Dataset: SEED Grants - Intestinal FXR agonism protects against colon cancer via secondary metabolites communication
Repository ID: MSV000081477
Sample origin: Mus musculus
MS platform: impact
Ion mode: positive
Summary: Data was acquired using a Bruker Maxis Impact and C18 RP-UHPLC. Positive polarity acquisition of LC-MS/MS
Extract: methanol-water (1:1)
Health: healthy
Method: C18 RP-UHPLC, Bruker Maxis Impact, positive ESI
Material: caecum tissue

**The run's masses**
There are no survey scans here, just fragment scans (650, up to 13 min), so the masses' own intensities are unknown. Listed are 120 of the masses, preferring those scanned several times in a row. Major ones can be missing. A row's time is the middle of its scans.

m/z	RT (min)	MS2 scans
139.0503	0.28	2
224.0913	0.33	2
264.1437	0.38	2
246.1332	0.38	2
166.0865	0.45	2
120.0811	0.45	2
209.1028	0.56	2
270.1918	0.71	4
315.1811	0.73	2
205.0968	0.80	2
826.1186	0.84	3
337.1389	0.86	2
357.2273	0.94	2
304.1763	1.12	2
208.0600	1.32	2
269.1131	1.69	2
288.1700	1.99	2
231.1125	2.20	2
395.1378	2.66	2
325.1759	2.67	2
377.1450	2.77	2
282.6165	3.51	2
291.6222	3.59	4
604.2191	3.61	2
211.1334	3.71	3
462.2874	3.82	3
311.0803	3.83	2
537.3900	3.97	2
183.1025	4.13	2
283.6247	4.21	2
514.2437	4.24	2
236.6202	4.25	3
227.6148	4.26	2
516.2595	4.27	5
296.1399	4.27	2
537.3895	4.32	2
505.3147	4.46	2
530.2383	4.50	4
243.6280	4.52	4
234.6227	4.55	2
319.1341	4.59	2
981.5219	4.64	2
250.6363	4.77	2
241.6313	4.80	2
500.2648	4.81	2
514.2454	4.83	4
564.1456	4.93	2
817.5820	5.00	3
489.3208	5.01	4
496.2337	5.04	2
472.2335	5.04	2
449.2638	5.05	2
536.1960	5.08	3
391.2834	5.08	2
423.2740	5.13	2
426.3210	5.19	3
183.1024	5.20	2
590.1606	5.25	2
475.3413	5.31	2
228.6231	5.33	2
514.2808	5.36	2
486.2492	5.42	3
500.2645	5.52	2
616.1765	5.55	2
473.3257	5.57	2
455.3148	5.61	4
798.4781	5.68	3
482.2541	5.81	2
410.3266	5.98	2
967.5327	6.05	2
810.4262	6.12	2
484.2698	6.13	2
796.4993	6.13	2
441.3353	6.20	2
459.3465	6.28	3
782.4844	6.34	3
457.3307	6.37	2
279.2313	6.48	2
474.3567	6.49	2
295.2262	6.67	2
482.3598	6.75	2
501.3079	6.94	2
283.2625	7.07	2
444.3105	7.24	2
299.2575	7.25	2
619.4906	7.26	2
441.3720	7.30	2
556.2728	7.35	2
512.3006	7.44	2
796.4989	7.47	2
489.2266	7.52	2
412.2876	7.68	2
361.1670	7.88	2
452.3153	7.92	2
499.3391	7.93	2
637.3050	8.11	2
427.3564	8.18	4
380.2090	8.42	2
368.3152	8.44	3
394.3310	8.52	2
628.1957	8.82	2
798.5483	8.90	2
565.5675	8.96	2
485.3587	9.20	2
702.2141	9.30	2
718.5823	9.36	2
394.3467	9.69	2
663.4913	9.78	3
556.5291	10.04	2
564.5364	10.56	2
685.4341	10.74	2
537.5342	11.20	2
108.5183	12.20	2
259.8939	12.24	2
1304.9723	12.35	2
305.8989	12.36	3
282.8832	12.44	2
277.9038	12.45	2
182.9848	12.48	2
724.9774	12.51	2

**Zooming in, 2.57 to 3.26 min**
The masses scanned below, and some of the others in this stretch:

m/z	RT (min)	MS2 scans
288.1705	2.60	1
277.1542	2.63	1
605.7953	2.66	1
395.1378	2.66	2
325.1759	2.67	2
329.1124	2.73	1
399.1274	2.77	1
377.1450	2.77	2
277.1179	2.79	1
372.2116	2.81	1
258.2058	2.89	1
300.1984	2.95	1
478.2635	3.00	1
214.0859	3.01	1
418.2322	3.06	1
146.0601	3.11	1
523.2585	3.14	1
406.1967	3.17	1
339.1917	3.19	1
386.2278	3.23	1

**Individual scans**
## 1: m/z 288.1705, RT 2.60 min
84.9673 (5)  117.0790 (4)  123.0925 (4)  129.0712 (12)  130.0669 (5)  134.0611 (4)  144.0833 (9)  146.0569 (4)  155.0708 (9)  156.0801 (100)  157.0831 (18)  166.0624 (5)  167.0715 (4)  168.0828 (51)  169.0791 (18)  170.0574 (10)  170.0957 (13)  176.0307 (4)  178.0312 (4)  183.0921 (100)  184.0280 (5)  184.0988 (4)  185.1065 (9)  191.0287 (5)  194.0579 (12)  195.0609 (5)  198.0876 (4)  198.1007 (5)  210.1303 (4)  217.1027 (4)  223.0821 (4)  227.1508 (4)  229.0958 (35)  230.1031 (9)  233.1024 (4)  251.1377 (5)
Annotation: Ion C16H22N3O2+, likely [M+H]+ of C16H21N3O2; structure open. This scan alone may not settle the call.

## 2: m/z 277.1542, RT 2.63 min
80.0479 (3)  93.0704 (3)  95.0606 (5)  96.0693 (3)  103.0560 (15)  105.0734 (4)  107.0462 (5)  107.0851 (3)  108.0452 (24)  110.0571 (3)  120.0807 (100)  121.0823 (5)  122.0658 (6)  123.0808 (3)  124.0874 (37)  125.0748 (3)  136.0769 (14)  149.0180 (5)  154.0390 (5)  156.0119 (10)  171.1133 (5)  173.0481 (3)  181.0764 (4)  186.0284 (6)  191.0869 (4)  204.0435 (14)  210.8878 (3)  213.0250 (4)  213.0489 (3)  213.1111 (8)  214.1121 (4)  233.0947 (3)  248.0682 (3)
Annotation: Assigned ions: 120.0807 C8H10N+, 108.0452 C6H6NO+. Ion C15H21N2O3+, likely [M+H]+ of C15H20N2O3; structure open.

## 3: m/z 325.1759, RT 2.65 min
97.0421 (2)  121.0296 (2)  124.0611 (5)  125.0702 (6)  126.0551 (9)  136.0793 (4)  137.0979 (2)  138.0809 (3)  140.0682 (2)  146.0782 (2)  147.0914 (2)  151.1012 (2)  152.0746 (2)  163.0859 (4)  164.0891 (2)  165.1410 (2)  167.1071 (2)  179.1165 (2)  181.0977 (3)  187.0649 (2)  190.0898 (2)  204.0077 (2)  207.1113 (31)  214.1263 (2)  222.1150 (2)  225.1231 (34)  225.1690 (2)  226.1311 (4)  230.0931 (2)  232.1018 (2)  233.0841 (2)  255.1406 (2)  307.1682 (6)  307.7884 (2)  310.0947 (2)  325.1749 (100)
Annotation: Ion C16H25N2O5+, likely [M+H]+ of C16H24N2O5; structure open. This scan alone may not settle the call.

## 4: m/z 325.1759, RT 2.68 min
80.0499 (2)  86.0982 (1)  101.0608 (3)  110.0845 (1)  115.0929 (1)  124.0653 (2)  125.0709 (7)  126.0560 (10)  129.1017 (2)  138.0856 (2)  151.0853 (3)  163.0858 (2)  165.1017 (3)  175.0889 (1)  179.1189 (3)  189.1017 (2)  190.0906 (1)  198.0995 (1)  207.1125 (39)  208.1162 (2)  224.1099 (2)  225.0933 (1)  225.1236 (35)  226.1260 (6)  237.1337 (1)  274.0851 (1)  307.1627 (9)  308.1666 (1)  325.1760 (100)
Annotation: Ion C16H25N2O5+, likely [M+H]+ of C16H24N2O5; structure open. This scan alone may not settle the call.

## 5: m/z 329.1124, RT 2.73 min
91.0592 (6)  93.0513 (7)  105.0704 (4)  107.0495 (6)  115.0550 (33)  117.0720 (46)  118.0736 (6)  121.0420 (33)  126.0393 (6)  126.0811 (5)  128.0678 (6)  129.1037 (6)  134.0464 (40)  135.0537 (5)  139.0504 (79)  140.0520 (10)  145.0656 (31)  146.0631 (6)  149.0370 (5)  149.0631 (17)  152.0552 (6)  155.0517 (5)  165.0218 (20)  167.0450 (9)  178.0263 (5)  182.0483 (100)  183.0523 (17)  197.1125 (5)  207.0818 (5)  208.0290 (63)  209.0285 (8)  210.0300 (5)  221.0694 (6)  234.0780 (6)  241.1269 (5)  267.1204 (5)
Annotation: Small ions: 139.0504 C6H7N2O2+, 134.0464 C5H4N5+, 107.0495 C7H7O+.

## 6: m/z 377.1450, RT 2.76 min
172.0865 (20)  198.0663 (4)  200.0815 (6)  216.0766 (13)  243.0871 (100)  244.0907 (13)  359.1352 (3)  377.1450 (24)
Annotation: Fragments: 200.0815 C11H10N3O+, 198.0663 C11H8N3O+, 172.0865 C10H10N3+. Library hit: Riboflavin; C17H20N4O6; [M+H]+; n1(CC(O)C(O)C(O)CO)c2nc(=O)[nH]c(=O)c-2nc2cc(C)c(C)cc21.

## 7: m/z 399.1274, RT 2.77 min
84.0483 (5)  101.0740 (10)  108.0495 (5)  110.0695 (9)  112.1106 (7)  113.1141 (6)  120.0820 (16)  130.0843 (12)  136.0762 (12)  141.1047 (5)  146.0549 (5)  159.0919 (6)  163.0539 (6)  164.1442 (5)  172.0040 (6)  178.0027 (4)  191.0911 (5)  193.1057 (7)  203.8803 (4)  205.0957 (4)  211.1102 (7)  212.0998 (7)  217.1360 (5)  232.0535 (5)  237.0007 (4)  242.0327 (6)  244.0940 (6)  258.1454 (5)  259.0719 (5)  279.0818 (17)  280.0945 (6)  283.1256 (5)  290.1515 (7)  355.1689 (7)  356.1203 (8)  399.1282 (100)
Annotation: Elutes with scan 6, and together they fit one molecule, C17H20N4O6, as [M+H]+ there and [M+Na]+ here. Tentatively Riboflavin, Cc1cc2nc3c(=O)[nH]c(=O)nc-3n(CC(O)C(O)C(O)CO)c2cc1C (C17H20N4O6, [M+Na]+). This scan alone may not settle the call.
Candidates for C17H20N4O6 [M+Na]+, with the chance of each: Riboflavin, Cc1cc2nc3c(=O)[nH]c(=O)nc-3n(CC(O)C(O)C(O)CO)c2cc1C 0.54; other 0.46

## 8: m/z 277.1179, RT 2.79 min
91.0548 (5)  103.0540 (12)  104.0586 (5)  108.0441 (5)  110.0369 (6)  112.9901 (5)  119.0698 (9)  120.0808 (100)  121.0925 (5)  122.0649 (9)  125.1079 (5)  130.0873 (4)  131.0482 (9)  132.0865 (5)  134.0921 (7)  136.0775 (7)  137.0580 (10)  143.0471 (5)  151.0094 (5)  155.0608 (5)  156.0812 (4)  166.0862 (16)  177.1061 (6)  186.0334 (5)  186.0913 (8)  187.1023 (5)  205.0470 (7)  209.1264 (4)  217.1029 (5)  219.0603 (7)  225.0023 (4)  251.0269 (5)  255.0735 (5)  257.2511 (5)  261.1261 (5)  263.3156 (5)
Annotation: Assigned ions: 166.0862 C9H12NO2+, 120.0808 C8H10N+, 119.0698 C5H11O3+, 103.0540 C8H7+. Ion C14H17N2O4+, likely [M+H]+ of C14H16N2O4; structure open. Class: Carboxylic acids and derivatives.
Candidates for C14H18N2O5 [M+H-H2O]+, with the chance of each: Glutamylphenylalanine, NC(CCC(=O)NC(Cc1ccccc1)C(=O)O)C(=O)O 0.11; Aspartame, COC(=O)C(Cc1ccccc1)NC(=O)C(N)CC(=O)O 0.05; other 0.84

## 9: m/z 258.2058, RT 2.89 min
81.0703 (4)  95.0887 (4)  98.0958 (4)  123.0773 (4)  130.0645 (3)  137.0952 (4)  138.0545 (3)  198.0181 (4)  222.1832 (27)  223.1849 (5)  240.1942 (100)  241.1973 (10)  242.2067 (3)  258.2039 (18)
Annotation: Composition C14H28NO3+; not identified further. This scan alone may not settle the call.

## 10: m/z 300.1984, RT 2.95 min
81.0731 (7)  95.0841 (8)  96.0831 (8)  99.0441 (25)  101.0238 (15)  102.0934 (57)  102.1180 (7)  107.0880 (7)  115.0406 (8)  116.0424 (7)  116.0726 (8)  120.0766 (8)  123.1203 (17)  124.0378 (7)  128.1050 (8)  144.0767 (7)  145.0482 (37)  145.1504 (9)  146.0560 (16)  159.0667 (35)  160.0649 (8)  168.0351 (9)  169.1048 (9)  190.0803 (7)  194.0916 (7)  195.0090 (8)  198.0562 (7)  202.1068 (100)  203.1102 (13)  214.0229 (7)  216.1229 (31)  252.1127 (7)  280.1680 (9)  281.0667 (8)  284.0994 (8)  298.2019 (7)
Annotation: Small ions: 99.0441 C5H7O2+.

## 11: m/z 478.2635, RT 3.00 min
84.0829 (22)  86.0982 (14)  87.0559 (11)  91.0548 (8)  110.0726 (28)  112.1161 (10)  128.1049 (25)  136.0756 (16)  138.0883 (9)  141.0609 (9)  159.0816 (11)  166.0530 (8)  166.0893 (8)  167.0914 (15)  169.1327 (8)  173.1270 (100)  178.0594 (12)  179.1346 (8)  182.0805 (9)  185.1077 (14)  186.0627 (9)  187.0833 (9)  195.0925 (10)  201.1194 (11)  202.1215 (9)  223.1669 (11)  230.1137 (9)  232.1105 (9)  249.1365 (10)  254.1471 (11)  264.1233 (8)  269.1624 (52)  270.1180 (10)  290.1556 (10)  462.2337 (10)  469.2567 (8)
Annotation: Small ions: 136.0756 C8H10NO+, 91.0548 C7H7+, 87.0559 C3H7N2O+. Commonly read as 136.0756 (tyrosine immonium), though other structures fit.

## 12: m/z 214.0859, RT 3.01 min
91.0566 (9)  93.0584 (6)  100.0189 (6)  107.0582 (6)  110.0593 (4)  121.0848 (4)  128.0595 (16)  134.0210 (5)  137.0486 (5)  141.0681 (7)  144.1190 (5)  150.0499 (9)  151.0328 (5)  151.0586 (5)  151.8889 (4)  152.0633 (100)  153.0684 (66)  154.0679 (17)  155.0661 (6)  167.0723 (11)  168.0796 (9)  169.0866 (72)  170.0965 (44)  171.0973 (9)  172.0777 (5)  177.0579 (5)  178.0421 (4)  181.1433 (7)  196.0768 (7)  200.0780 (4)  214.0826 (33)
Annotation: Composition C13H12NO2+; not identified further. Another ion of the same compound would help confirm this.

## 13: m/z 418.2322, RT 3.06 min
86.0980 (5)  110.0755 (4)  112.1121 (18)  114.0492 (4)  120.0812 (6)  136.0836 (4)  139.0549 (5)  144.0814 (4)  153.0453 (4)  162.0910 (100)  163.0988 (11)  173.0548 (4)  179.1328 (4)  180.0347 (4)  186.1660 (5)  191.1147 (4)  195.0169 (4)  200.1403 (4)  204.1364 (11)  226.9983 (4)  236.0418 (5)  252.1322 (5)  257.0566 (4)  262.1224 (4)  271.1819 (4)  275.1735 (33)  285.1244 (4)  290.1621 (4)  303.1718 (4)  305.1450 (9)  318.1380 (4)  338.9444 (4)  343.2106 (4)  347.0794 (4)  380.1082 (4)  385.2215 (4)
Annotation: Ion C22H32N3O5+, likely [M+H]+ of C22H31N3O5; structure open. This scan alone may not settle the call.

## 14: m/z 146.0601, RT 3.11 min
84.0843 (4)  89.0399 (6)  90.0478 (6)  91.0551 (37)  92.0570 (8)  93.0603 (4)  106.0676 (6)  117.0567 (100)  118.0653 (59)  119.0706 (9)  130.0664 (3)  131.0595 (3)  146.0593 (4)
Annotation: Composition C9H8NO+; not identified further. This scan alone may not settle the call.

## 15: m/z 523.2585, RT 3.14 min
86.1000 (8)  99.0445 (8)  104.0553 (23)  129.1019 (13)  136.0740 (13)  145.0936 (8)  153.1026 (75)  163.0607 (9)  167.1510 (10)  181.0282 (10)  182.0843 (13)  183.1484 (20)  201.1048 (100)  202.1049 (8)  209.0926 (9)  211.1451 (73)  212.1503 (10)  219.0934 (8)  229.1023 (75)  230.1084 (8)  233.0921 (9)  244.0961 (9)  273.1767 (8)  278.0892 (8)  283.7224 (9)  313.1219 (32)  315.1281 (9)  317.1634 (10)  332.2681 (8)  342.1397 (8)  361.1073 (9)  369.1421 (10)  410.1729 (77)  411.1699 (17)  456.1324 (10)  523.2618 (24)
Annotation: Peaks explained: 229.1023 C18H13+, 211.1451 C11H19N2O2+, 201.1048 C9H17N2OS+, 153.1026 C8H13N2O+. Tentative composition C25H39N4O6S+.
Candidates for C25H38N4O6S [M+H]+, with the chance of each: CSCCC(NC(=O)C1CCCN1C(=O)C(N)CC(C)C)C(=O)NC(Cc1ccc(O)cc1)C(=O)O (in silico) 0.04; CSCCC(N)C(=O)N1CCCC1C(=O)NC(CC(C)C)C(=O)NC(Cc1ccc(O)cc1)C(=O)O (in silico) 0.04; CCC(C)C(N)C(=O)N1CCCC1C(=O)NC(CCSC)C(=O)NC(Cc1ccc(O)cc1)C(=O)O (in silico) 0.03; other 0.89

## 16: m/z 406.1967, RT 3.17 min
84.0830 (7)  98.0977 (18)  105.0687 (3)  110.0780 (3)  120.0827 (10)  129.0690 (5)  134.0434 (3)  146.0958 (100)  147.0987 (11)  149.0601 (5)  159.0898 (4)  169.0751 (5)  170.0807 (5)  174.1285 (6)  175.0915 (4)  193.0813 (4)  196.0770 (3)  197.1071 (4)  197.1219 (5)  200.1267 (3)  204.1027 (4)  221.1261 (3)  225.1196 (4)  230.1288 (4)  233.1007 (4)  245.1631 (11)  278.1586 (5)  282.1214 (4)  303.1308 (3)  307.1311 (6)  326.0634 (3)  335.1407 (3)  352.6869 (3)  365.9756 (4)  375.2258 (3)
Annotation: Fragment formulas: 174.1285 C12H16N+, 146.0958 C10H12N+. Tentative composition C20H28N3O6+.

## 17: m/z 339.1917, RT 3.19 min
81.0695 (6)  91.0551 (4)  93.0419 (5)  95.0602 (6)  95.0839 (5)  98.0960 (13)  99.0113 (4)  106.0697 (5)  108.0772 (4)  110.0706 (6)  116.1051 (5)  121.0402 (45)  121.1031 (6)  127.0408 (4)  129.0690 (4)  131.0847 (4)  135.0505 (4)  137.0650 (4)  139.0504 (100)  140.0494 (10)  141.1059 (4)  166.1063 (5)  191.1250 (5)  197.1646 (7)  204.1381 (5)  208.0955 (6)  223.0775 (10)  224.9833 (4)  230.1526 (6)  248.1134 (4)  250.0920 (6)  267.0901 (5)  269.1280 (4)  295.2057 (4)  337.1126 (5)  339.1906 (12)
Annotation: Candidate ion formulas, none certain: C17H27N2O5+ 0.09. Small ions: 139.0504 C6H7N2O2+, 98.0960 C6H12N+, 95.0602 C5H7N2+, 81.0695 C6H9+.

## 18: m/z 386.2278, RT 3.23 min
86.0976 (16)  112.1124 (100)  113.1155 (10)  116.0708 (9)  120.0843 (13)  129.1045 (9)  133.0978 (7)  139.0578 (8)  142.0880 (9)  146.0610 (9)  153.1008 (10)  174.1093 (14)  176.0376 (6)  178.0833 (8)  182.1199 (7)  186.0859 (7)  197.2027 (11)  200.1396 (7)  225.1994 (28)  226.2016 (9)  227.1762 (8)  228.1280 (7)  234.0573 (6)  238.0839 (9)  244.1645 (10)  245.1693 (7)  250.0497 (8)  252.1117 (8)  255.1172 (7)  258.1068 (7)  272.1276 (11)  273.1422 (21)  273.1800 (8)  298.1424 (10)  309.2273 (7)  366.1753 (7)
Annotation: Tentative composition C18H32N3O6+. This scan alone may not settle the call.

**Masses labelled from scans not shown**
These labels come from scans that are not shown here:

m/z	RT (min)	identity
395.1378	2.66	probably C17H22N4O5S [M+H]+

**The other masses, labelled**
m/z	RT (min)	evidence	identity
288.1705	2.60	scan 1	probably C16H21N3O2 [M+H]+
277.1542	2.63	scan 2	probably C15H20N2O3 [M+H]+
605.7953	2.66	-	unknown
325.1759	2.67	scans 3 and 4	probably C16H24N2O5 [M+H]+
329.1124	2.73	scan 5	unknown
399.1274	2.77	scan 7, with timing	probably [M+Na]+ of the molecule that gives 377.1450 (putatively Riboflavin)
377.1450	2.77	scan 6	putatively Riboflavin, C17H20N4O6 [M+H]+
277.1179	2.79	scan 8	probably C14H16N2O4 [M+H]+
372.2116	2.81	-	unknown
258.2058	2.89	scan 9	probably C14H28NO3+
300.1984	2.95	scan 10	unknown
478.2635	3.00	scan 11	unknown
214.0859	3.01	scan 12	probably C13H12NO2+
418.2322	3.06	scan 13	probably C22H31N3O5 [M+H]+
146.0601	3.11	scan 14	probably C9H8NO+
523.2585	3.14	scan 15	tentatively C25H39N4O6S+
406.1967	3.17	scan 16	tentatively C20H28N3O6+
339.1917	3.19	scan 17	unknown
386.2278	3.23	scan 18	tentatively C18H32N3O6+

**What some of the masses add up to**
- At 2.77 min, 2 masses probably come from one molecule, putatively Riboflavin (C17H20N4O6): 377.1450 [M+H]+ and 399.1274 [M+Na]+.